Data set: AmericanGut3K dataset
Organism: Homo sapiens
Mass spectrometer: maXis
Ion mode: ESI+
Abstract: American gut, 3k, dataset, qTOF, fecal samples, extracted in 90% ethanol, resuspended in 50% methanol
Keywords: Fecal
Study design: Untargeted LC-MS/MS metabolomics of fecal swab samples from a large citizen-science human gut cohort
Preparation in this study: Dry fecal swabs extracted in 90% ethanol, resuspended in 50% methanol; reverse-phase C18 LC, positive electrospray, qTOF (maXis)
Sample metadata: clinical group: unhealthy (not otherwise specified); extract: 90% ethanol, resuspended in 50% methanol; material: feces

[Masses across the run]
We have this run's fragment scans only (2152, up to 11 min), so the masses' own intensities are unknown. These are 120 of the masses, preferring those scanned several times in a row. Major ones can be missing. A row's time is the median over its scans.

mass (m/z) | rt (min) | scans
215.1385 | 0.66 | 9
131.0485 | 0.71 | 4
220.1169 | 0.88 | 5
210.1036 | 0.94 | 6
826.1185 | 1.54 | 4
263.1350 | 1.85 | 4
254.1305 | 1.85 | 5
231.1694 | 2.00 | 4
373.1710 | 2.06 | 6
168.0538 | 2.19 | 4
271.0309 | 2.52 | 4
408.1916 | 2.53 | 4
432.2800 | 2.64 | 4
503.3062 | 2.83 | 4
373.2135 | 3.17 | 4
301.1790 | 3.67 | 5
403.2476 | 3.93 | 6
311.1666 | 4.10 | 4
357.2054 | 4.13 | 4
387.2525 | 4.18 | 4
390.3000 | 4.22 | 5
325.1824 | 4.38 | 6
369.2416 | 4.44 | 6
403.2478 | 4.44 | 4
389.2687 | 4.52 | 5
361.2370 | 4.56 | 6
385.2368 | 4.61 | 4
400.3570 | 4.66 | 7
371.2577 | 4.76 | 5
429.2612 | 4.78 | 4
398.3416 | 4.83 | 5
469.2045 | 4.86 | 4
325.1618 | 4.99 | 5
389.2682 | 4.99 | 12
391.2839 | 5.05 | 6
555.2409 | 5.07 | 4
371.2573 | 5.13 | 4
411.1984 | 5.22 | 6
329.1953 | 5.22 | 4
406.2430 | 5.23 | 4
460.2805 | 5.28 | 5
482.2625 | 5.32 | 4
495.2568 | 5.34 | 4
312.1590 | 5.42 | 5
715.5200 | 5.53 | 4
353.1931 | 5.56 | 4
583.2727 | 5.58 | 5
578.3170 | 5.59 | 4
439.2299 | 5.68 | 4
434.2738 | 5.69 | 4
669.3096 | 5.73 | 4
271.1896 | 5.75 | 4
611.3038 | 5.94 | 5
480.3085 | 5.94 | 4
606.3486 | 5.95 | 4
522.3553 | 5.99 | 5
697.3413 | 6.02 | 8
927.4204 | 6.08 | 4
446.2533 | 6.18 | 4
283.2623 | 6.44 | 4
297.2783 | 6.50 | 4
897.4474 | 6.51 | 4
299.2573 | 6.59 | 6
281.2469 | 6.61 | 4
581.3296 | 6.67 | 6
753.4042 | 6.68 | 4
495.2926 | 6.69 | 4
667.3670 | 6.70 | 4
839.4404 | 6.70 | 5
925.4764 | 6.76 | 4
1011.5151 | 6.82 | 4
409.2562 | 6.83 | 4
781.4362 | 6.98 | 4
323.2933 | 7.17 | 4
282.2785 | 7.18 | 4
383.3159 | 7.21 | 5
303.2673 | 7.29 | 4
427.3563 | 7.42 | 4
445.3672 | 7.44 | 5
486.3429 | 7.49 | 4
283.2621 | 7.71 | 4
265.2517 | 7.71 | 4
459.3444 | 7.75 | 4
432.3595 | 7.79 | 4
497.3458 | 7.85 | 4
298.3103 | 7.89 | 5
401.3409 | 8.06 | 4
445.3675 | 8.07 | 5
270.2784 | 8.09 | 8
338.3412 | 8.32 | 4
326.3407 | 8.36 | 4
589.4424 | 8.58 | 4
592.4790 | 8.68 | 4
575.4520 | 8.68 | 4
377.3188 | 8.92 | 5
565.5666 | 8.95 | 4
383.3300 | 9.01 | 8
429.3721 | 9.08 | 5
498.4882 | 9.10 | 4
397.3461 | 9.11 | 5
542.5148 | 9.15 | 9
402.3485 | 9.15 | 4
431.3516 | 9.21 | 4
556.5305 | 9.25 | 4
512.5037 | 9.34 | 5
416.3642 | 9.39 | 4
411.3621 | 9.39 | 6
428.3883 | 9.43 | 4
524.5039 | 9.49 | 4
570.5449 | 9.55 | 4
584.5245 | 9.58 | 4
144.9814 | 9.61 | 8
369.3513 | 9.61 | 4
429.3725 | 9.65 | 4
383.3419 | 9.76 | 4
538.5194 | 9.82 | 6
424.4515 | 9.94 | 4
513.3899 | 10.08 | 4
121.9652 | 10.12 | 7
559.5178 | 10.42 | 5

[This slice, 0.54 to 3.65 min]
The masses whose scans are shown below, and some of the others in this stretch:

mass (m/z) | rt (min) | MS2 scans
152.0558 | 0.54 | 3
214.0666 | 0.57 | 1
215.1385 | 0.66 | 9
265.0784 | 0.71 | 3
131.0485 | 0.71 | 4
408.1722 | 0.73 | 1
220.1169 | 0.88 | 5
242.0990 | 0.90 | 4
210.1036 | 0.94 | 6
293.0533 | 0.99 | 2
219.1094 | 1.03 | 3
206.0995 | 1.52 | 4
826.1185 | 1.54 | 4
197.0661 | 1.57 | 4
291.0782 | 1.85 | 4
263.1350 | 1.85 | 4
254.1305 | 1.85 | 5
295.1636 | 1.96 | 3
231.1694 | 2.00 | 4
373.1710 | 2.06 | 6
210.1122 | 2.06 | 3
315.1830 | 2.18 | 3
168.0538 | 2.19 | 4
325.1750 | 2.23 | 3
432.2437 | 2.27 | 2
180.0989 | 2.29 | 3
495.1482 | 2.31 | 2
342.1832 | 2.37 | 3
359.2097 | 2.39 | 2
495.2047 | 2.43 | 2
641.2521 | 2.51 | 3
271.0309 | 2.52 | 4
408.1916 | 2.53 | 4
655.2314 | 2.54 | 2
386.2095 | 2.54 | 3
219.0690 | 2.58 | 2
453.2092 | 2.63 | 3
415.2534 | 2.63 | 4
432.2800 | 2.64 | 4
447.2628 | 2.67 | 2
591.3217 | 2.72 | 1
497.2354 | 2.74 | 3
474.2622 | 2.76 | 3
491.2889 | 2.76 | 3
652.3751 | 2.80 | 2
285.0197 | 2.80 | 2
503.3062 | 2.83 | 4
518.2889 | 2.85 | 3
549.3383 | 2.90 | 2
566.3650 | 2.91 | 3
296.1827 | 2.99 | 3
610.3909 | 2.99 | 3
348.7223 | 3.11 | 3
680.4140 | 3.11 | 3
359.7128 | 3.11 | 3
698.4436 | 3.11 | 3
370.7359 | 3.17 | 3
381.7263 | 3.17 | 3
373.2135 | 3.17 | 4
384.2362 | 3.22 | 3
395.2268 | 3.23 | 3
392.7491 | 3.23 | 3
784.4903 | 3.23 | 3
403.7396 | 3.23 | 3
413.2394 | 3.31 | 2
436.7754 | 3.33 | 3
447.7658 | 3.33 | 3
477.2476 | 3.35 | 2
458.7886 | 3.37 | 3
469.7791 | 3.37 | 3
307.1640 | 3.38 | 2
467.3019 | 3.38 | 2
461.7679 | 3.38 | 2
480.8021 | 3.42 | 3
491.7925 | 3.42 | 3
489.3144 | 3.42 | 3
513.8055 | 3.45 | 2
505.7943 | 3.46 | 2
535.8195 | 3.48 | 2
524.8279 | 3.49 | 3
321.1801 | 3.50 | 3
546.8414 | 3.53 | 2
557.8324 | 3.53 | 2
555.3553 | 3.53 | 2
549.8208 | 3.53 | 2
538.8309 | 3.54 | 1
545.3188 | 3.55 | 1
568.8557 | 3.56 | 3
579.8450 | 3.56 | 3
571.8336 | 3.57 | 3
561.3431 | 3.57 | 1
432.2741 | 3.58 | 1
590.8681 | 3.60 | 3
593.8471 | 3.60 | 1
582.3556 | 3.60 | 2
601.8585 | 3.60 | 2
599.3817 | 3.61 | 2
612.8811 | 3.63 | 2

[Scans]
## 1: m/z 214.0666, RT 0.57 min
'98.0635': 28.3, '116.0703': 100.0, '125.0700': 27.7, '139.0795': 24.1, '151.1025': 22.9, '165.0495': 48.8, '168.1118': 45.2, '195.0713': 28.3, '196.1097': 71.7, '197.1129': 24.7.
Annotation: Low-mass fragments fit 116.0703 C5H10NO2+.

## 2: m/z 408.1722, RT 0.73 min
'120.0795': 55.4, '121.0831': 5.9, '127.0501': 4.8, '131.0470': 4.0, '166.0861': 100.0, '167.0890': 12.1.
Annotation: Likely formula C19H25N3O7 ([M+H]+, ion C19H26N3O7+).
Peaks:
  120.0795 C8H10N+
  127.0501 C5H7N2O2+
  166.0861 C9H12NO2+

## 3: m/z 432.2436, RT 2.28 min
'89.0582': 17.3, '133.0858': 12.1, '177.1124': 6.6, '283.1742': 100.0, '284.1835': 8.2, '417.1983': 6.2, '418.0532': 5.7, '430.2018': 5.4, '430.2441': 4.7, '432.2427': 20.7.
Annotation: Low-mass fragments fit 133.0858 C6H13O3+, 89.0582 C4H9O2+. Commonly read as 89.0582 (polyethylene glycol unit), though other structures fit.

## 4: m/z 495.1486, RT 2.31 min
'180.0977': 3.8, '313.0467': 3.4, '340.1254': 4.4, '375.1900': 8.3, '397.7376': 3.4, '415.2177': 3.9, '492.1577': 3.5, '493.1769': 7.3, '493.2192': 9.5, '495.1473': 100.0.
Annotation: Ion formula probably C19H28KN4O9+. Another ion of the same compound would help confirm this.
Peaks:
  180.0977 C5H14N3O4+
  313.0467 C15H14KO5+
  495.1473 C19H28KN4O9+ (precursor)

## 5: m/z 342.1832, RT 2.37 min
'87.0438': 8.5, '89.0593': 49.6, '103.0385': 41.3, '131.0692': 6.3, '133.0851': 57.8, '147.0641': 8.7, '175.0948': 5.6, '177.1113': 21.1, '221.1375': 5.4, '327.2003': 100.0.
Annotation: Probably not a sample metabolite as such: magnesium adduct ion, MgC18H28N3S+.

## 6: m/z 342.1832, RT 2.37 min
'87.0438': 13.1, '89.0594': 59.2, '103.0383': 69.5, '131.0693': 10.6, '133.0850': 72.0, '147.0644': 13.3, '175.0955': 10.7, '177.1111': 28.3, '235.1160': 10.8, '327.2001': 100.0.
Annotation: Probably not a sample metabolite as such: magnesium adduct ion, MgC18H28N3S+.

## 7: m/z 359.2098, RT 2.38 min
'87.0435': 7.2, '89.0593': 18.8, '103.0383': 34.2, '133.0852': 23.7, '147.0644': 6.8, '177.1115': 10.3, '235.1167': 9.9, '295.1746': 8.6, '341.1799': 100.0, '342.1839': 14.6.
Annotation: Probably not a sample metabolite as such: magnesium adduct ion, MgC17H35O4S+.

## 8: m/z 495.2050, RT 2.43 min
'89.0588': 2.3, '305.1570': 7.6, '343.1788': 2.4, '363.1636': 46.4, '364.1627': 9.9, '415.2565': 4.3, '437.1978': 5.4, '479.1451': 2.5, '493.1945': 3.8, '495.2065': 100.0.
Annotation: Mass differences fit C5H8O4 to 363.1636. Low-mass fragments fit 89.0588 C4H9O2+.

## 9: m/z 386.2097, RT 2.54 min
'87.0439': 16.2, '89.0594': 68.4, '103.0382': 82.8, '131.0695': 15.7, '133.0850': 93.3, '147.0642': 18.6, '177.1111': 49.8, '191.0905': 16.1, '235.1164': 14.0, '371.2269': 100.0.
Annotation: Probably not a sample metabolite as such: magnesium adduct ion, MgC13H34N2O9+.

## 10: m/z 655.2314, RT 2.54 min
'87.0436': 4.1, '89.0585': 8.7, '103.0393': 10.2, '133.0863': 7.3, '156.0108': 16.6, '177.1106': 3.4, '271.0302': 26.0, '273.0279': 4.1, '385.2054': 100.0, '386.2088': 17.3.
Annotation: Low-mass fragments fit 103.0393 C4H7O3+, 89.0585 C4H9O2+.

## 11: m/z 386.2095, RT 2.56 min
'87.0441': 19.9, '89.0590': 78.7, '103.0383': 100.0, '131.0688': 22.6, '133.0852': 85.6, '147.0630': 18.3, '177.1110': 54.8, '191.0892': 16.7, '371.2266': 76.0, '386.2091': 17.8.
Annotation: Probably not a sample metabolite as such: magnesium adduct ion, MgC13H34N2O9+.

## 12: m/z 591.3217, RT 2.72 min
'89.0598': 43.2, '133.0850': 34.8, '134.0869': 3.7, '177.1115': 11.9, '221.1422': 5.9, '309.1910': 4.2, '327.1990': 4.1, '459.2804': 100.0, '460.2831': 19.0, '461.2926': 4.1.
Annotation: Ion formula probably C25H51O15+.
Peaks:
  89.0598 C4H9O2+
  133.0850 C6H13O3+
  177.1115 C8H17O4+
  309.1910 C14H29O7+
  327.1990 C14H31O8+
  459.2804 C20H43O11+

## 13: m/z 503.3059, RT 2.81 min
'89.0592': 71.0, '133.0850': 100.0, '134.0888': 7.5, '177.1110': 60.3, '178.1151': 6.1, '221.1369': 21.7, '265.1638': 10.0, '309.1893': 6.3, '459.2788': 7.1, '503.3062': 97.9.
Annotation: [M+H]+, C22H46O12, OCCOCCOCCOCCOCCOCCOCCOCCOCCOCCOCCO, undecaethylene glycol [level 2]. Belongs to Organic oxygen compounds / Organooxygen compounds.
Peaks:
  89.0592 C4H9O2+
  133.0850 C6H13O3+
  177.1110 C8H17O4+
  221.1369 C10H21O5+
  265.1638 C12H25O6+
  503.3062 C22H47O12+ (precursor)

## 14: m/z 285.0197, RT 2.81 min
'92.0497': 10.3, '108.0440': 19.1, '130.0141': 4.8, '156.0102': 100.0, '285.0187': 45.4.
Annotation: Sulfachloropyridazine, Nc1ccc(S(=O)(=O)Nc2ccc(Cl)nn2)cc1; C10H9ClN4O2S, [M+H]+. No standard was run. Likely class: Benzene and substituted derivatives.
Peaks:
  92.0497 C6H6N+
  108.0440 C6H6NO+
  156.0102 C6H6NO2S+
  285.0187 C10H10ClN4O2S+ (precursor)
Structure candidates for C10H9ClN4O2S [M+H]+, most likely first:
  0.90 Sulfachloropyridazine, Nc1ccc(S(=O)(=O)Nc2ccc(Cl)nn2)cc1
  0.04 Sulfaclozine, Nc1ccc(S(=O)(=O)Nc2cncc(Cl)n2)cc1
  0.06 none of these

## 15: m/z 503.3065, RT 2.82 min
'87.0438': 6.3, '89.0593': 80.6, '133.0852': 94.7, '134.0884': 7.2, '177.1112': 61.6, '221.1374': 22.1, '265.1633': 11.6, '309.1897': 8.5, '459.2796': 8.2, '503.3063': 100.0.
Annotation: [M+H]+, C22H46O12, OCCOCCOCCOCCOCCOCCOCCOCCOCCOCCOCCO, undecaethylene glycol [level 2]. Class: Organic oxygen compounds > Organooxygen compounds.
Peaks:
  87.0438 C4H7O2+
  89.0593 C4H9O2+
  133.0852 C6H13O3+
  177.1112 C8H17O4+
  221.1374 C10H21O5+
  265.1633 C12H25O6+
  503.3063 C22H47O12+ (precursor)

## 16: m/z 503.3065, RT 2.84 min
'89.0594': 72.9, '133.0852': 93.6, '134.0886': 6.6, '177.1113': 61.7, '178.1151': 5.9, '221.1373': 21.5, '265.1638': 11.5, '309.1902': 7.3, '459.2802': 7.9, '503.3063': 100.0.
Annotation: Neutral formula C22H46O12 ([M+H]+); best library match undecaethylene glycol, SMILES OCCOCCOCCOCCOCCOCCOCCOCCOCCOCCOCCO. Belongs to Organic oxygen compounds / Organooxygen compounds.
Peaks:
  89.0594 C4H9O2+
  133.0852 C6H13O3+
  177.1113 C8H17O4+
  221.1373 C10H21O5+
  265.1638 C12H25O6+
  503.3063 C22H47O12+ (precursor)

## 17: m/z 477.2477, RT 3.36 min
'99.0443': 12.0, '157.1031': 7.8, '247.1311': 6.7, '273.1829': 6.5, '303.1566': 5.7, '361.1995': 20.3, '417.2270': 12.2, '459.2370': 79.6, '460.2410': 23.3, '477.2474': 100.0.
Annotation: Likely formula C26H36O8 ([M+H]+, ion C26H37O8+).
Peaks:
  99.0443 C5H7O2+
  247.1311 C15H19O3+
  273.1829 C18H25O2+
  303.1566 C18H23O4+
  361.1995 C21H29O5+
  417.2270 C24H33O6+
  459.2370 C26H35O7+
  477.2474 C26H37O8+ (precursor)

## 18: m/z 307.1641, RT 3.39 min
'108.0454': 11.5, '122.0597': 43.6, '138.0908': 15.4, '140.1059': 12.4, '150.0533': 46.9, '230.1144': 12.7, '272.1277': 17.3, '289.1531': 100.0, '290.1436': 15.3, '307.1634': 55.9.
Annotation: Likely formula C16H22N2O4 ([M+H]+, ion C16H23N2O4+).
Peaks:
  122.0597 C7H8NO+
  138.0908 C8H12NO+
  140.1059 C8H14NO+
  150.0533 C8H8NO2+
  272.1277 C16H18NO3+
  289.1531 C16H21N2O3+
  307.1634 C16H23N2O4+ (precursor)

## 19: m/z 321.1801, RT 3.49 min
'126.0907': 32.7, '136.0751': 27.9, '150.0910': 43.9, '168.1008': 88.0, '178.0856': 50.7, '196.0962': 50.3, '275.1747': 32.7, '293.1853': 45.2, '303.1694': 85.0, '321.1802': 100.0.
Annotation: The ion is C17H25N2O4+.
Peaks:
  126.0907 C7H12NO+
  136.0751 C8H10NO+
  150.0910 C9H12NO+
  168.1008 C9H14NO2+
  178.0856 C10H12NO2+
  196.0962 C10H14NO3+
  275.1747 C16H23N2O2+
  293.1853 C16H25N2O3+
  303.1694 C17H23N2O3+
  321.1802 C17H25N2O4+ (precursor)

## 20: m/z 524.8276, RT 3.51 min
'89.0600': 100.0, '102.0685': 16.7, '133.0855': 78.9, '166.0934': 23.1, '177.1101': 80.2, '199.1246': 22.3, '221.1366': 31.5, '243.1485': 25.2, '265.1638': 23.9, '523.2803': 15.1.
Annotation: Low-mass fragments fit 89.0600 C4H9O2+. Commonly read as 89.0600 (polyethylene glycol unit), though other structures fit.

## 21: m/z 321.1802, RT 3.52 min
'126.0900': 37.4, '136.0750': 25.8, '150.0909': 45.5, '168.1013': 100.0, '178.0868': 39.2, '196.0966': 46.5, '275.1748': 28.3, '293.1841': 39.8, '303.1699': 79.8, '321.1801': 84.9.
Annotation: The ion is C17H25N2O4+.
Peaks:
  126.0900 C7H12NO+
  136.0750 C8H10NO+
  150.0909 C9H12NO+
  168.1013 C9H14NO2+
  196.0966 C10H14NO3+
  275.1748 C16H23N2O2+
  293.1841 C16H25N2O3+
  303.1699 C17H23N2O3+
  321.1801 C17H25N2O4+ (precursor)

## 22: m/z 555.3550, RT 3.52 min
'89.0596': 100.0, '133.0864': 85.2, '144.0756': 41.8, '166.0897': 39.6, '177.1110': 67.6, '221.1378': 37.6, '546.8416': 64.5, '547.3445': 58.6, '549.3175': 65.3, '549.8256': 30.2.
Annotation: Ion formula probably C30H51O9+. A better scan would help confirm this. Some main peaks are unassigned, so the spectrum may be mixed.

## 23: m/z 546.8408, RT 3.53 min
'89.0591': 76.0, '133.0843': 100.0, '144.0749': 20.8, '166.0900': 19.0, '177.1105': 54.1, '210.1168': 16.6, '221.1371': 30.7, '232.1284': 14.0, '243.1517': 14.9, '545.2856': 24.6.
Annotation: Low-mass fragments fit 144.0749 C5H10N3O2+, 89.0591 C4H9O2+. Commonly read as 89.0591 (polyethylene glycol unit), though other structures fit.

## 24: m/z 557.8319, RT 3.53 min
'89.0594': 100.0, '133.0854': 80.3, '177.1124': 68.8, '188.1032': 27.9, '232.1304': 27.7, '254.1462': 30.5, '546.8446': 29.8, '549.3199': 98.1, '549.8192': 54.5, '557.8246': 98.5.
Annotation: Low-mass fragments fit 89.0594 C4H9O2+. Commonly read as 89.0594 (polyethylene glycol unit), though other structures fit.

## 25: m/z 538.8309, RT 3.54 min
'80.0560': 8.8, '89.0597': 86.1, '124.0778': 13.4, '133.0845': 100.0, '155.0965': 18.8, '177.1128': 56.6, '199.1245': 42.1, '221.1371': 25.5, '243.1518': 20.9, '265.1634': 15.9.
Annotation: Low-mass fragments fit 89.0597 C4H9O2+. Commonly read as 89.0597 (polyethylene glycol unit), though other structures fit.

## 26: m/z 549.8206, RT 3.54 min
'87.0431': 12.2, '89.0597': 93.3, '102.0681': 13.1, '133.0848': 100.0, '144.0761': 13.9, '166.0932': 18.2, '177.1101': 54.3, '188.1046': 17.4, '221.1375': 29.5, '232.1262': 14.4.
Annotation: Low-mass fragments fit 89.0597 C4H9O2+, 87.0431 C4H7O2+. Commonly read as 89.0597 (polyethylene glycol unit), though other structures fit.

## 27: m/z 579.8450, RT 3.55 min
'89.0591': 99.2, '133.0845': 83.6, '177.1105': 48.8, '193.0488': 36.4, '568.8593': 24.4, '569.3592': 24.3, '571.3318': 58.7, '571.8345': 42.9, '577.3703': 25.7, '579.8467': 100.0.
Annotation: Low-mass fragments fit 89.0591 C4H9O2+. Commonly read as 89.0591 (polyethylene glycol unit), though other structures fit.

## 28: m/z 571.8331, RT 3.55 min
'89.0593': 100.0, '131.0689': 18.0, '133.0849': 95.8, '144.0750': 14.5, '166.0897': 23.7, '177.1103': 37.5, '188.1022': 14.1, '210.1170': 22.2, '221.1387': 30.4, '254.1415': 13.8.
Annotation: Low-mass fragments fit 144.0750 C5H10N3O2+, 89.0593 C4H9O2+. Commonly read as 89.0593 (polyethylene glycol unit), though other structures fit.

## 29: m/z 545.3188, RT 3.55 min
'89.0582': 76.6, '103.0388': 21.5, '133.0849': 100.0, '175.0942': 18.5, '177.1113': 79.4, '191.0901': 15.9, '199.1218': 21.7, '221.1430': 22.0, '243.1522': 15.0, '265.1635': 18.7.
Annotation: Ion formula probably C24H49O13+. A better scan would help confirm this.
Peaks:
  89.0582 C4H9O2+
  103.0388 C4H7O3+
  133.0849 C6H13O3+
  177.1113 C8H17O4+
  191.0901 C8H15O5+
  265.1635 C12H25O6+
Structure candidates for C24H48O13 [M+H]+, most likely first:
  0.12 O=CCOCCOCCOCCOCCOCCOCCOCCOCCOCCOCCOCCO
  0.88 none of these

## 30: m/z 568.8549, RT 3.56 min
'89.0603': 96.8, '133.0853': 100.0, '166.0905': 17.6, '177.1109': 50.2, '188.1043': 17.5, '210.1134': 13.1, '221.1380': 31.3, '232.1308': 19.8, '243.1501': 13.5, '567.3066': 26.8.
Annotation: Low-mass fragments fit 89.0603 C4H9O2+. Commonly read as 89.0603 (polyethylene glycol unit), though other structures fit.

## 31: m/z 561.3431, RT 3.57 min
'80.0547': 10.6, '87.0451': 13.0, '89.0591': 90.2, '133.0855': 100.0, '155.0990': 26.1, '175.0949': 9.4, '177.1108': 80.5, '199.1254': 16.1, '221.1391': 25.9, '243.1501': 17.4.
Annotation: Ion formula probably C25H53O13+.
Peaks:
  89.0591 C4H9O2+
  133.0855 C6H13O3+
  175.0949 C8H15O4+
  177.1108 C8H17O4+
Structure candidates for C25H52O13 [M+H]+, most likely first:
  0.37 COCCOCCOCCOCCOCCOCCOCCOCCOCCOCCOCCOCCO
  0.63 none of these

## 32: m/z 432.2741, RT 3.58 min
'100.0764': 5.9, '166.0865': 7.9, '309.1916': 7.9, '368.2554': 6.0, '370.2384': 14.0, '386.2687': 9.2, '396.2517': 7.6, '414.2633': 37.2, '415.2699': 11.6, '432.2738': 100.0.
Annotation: Ion formula probably C25H38NO5+. A better scan would help confirm this.
Peaks:
  309.1916 C17H27NO4+•
  368.2554 C24H34NO2+
  386.2687 C24H36NO3+
  396.2517 C25H34NO3+
  414.2633 C25H36NO4+
  415.2699 C25H37NO4+•
  432.2738 C25H38NO5+ (precursor)

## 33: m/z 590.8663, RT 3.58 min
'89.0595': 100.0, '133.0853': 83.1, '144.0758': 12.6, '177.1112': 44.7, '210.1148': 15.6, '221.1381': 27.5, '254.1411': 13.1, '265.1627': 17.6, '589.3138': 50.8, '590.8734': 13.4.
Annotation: Low-mass fragments fit 89.0595 C4H9O2+. Commonly read as 89.0595 (polyethylene glycol unit), though other structures fit.

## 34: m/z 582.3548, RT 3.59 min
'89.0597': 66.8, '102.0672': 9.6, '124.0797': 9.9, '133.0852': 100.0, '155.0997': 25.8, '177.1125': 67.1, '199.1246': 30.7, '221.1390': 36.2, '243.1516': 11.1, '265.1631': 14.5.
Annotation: Low-mass fragments fit 89.0597 C4H9O2+. Commonly read as 89.0597 (polyethylene glycol unit), though other structures fit.

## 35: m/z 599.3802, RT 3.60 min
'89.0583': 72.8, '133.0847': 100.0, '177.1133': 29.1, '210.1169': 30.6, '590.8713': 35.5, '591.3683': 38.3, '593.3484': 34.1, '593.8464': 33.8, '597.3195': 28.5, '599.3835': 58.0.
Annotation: Low-mass fragments fit 89.0583 C4H9O2+. Commonly read as 89.0583 (polyethylene glycol unit), though other structures fit.

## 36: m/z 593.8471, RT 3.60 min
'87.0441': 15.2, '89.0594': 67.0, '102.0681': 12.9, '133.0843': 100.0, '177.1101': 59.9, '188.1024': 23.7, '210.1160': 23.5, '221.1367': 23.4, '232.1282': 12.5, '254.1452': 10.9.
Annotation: Low-mass fragments fit 89.0594 C4H9O2+, 87.0441 C4H7O2+. Commonly read as 89.0594 (polyethylene glycol unit), though other structures fit.

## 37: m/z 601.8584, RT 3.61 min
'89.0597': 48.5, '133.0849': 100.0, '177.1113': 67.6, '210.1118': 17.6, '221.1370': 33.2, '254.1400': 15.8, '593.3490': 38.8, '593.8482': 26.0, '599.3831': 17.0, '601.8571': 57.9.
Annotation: Low-mass fragments fit 89.0597 C4H9O2+. Commonly read as 89.0597 (polyethylene glycol unit), though other structures fit.

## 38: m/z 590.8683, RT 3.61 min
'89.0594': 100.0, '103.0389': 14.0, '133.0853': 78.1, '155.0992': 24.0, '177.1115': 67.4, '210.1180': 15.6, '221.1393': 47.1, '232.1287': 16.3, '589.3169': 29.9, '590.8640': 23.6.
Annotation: Low-mass fragments fit 103.0389 C4H7O3+, 89.0594 C4H9O2+. Commonly read as 89.0594 (polyethylene glycol unit), though other structures fit.

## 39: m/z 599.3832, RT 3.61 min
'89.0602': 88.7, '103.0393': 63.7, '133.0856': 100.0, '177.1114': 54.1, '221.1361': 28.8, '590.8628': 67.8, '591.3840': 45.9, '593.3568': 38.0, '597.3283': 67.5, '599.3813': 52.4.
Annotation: Low-mass fragments fit 133.0856 C6H13O3+, 103.0393 C4H7O3+, 89.0602 C4H9O2+. Commonly read as 133.0856 (polyethylene glycol unit), 89.0602 (polyethylene glycol unit), though other structures fit.

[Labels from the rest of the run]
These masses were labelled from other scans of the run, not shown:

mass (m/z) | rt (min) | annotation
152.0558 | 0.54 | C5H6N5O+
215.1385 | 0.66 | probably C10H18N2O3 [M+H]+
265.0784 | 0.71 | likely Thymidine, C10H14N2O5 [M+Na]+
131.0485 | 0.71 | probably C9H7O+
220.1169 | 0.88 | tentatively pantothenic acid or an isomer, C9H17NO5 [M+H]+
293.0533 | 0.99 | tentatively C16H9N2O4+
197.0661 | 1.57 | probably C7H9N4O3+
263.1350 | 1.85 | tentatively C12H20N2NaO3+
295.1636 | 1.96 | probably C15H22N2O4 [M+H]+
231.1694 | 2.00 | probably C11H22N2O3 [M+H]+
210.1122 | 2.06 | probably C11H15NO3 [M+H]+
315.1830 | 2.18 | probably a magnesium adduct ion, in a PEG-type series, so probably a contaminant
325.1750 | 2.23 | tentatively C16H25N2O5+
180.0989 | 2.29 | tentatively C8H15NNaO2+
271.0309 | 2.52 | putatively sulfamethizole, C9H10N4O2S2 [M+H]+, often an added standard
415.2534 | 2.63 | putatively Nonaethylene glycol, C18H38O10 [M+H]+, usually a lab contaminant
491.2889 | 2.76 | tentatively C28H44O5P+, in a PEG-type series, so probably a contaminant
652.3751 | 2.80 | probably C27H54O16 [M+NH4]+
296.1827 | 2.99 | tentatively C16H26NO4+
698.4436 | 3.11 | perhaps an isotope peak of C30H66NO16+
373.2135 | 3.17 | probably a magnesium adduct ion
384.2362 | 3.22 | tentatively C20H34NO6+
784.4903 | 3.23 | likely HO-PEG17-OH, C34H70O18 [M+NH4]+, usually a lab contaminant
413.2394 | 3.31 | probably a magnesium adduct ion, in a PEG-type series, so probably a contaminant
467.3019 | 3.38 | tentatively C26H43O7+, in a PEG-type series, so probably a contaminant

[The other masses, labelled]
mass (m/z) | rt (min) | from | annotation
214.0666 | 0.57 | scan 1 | unknown
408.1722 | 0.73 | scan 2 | probably C19H25N3O7 [M+H]+
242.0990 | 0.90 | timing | probably [M+Na]+ of the molecule that gives 220.1169 (tentatively pantothenic acid or an isomer)
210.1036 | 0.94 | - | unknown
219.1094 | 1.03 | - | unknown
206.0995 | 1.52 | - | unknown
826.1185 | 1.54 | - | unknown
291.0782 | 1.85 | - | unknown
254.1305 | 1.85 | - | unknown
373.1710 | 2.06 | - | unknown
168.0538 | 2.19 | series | likely an ethoxylated polymer, in a series with steps of C2H4O
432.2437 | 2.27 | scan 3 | unknown
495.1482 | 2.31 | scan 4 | tentatively C19H28KN4O9+
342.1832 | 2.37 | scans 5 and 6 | probably a magnesium adduct ion, in a PEG-type series, so probably a contaminant
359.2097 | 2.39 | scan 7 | probably a magnesium adduct ion, in a PEG-type series, so probably a contaminant
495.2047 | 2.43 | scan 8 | unknown
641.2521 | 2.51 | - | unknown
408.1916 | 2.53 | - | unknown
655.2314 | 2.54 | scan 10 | unknown
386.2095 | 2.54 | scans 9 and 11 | probably a magnesium adduct ion, in a PEG-type series, so probably a contaminant
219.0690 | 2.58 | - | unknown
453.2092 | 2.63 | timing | probably [M+K]+ of the molecule that gives 415.2534 (putatively Nonaethylene glycol), usually a lab contaminant
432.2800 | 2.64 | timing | probably [M+NH4]+ of the molecule that gives 415.2534 (putatively Nonaethylene glycol), usually a lab contaminant
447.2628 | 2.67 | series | likely an ethoxylated polymer, in a series with steps of C2H4O
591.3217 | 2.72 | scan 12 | tentatively C25H51O15+
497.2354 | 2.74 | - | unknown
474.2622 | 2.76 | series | likely an ethoxylated polymer, in a series with steps of C2H4O
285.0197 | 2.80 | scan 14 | Sulfachloropyridazine, C10H9ClN4O2S [M+H]+, often an added standard
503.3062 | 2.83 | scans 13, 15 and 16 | putatively undecaethylene glycol, C22H46O12 [M+H]+, usually a lab contaminant
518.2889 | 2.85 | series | likely an ethoxylated polymer, in a series with steps of C2H4O
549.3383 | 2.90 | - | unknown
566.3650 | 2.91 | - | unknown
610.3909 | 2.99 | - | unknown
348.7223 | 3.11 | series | likely an ethoxylated polymer, in a series with steps of C2H4O
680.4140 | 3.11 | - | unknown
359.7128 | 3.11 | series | likely an ethoxylated polymer, in a series with steps of C2H4O
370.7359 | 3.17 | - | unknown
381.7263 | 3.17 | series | likely an ethoxylated polymer, in a series with steps of C2H4O
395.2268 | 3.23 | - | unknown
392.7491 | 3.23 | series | likely an ethoxylated polymer, in a series with steps of C2H4O
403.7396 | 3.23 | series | likely an ethoxylated polymer, in a series with steps of C2H4O
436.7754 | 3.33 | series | likely an ethoxylated polymer, in a series with steps of C2H4O
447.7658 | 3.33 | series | likely an ethoxylated polymer, in a series with steps of C2H4O
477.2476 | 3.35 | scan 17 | probably C26H36O8 [M+H]+
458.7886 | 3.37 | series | likely an ethoxylated polymer, in a series with steps of C2H4O
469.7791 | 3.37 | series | likely an ethoxylated polymer, in a series with steps of C2H4O
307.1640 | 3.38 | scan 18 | probably C16H22N2O4 [M+H]+
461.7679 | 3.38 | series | likely an ethoxylated polymer, in a series with steps of C2H4O
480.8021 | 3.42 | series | likely an ethoxylated polymer, in a series with steps of C2H4O
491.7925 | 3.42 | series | likely an ethoxylated polymer, in a series with steps of C2H4O
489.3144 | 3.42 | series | likely an ethoxylated polymer, in a series with steps of C2H4O
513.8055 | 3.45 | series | likely an ethoxylated polymer, in a series with steps of C2H4O
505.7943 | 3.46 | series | likely an ethoxylated polymer, in a series with steps of C2H4O
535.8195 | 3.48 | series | likely an ethoxylated polymer, in a series with steps of C2H4O
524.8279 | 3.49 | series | likely an ethoxylated polymer, in a series with steps of C2H4O
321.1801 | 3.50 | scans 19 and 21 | C17H25N2O4+
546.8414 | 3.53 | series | likely an ethoxylated polymer, in a series with steps of C2H4O
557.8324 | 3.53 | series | likely an ethoxylated polymer, in a series with steps of C2H4O
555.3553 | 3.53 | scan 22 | tentatively C30H51O9+ (the spectrum may be mixed), in a PEG-type series, so probably a contaminant
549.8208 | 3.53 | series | likely an ethoxylated polymer, in a series with steps of C2H4O
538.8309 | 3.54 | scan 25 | unknown
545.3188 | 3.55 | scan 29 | tentatively C24H49O13+, in a PEG-type series, so probably a contaminant
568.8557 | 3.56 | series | likely an ethoxylated polymer, in a series with steps of C2H4O
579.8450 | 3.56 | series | likely an ethoxylated polymer, in a series with steps of C2H4O
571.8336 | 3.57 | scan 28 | unknown
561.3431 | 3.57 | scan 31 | tentatively C25H53O13+
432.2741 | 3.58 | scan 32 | tentatively C25H38NO5+
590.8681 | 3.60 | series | likely an ethoxylated polymer, in a series with steps of C2H4O
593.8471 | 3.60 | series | likely an ethoxylated polymer, in a series with steps of C2H4O
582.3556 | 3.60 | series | likely an ethoxylated polymer, in a series with steps of C2H4O
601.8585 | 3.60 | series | likely an ethoxylated polymer, in a series with steps of C2H4O
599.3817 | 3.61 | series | likely an ethoxylated polymer, in a series with steps of C2H4O
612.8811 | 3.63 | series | likely an ethoxylated polymer, in a series with steps of C2H4O

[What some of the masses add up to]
- At 0.88 min, 2 masses probably come from one molecule, tentatively pantothenic acid or an isomer (C9H17NO5): 220.1169 [M+H]+ and 242.0990 [M+Na]+.
- At 2.63 min, 3 masses probably come from one molecule, putatively Nonaethylene glycol (C18H38O10), usually a lab contaminant: 415.2534 [M+H]+, 432.2800 [M+NH4]+ and 453.2092 [M+K]+.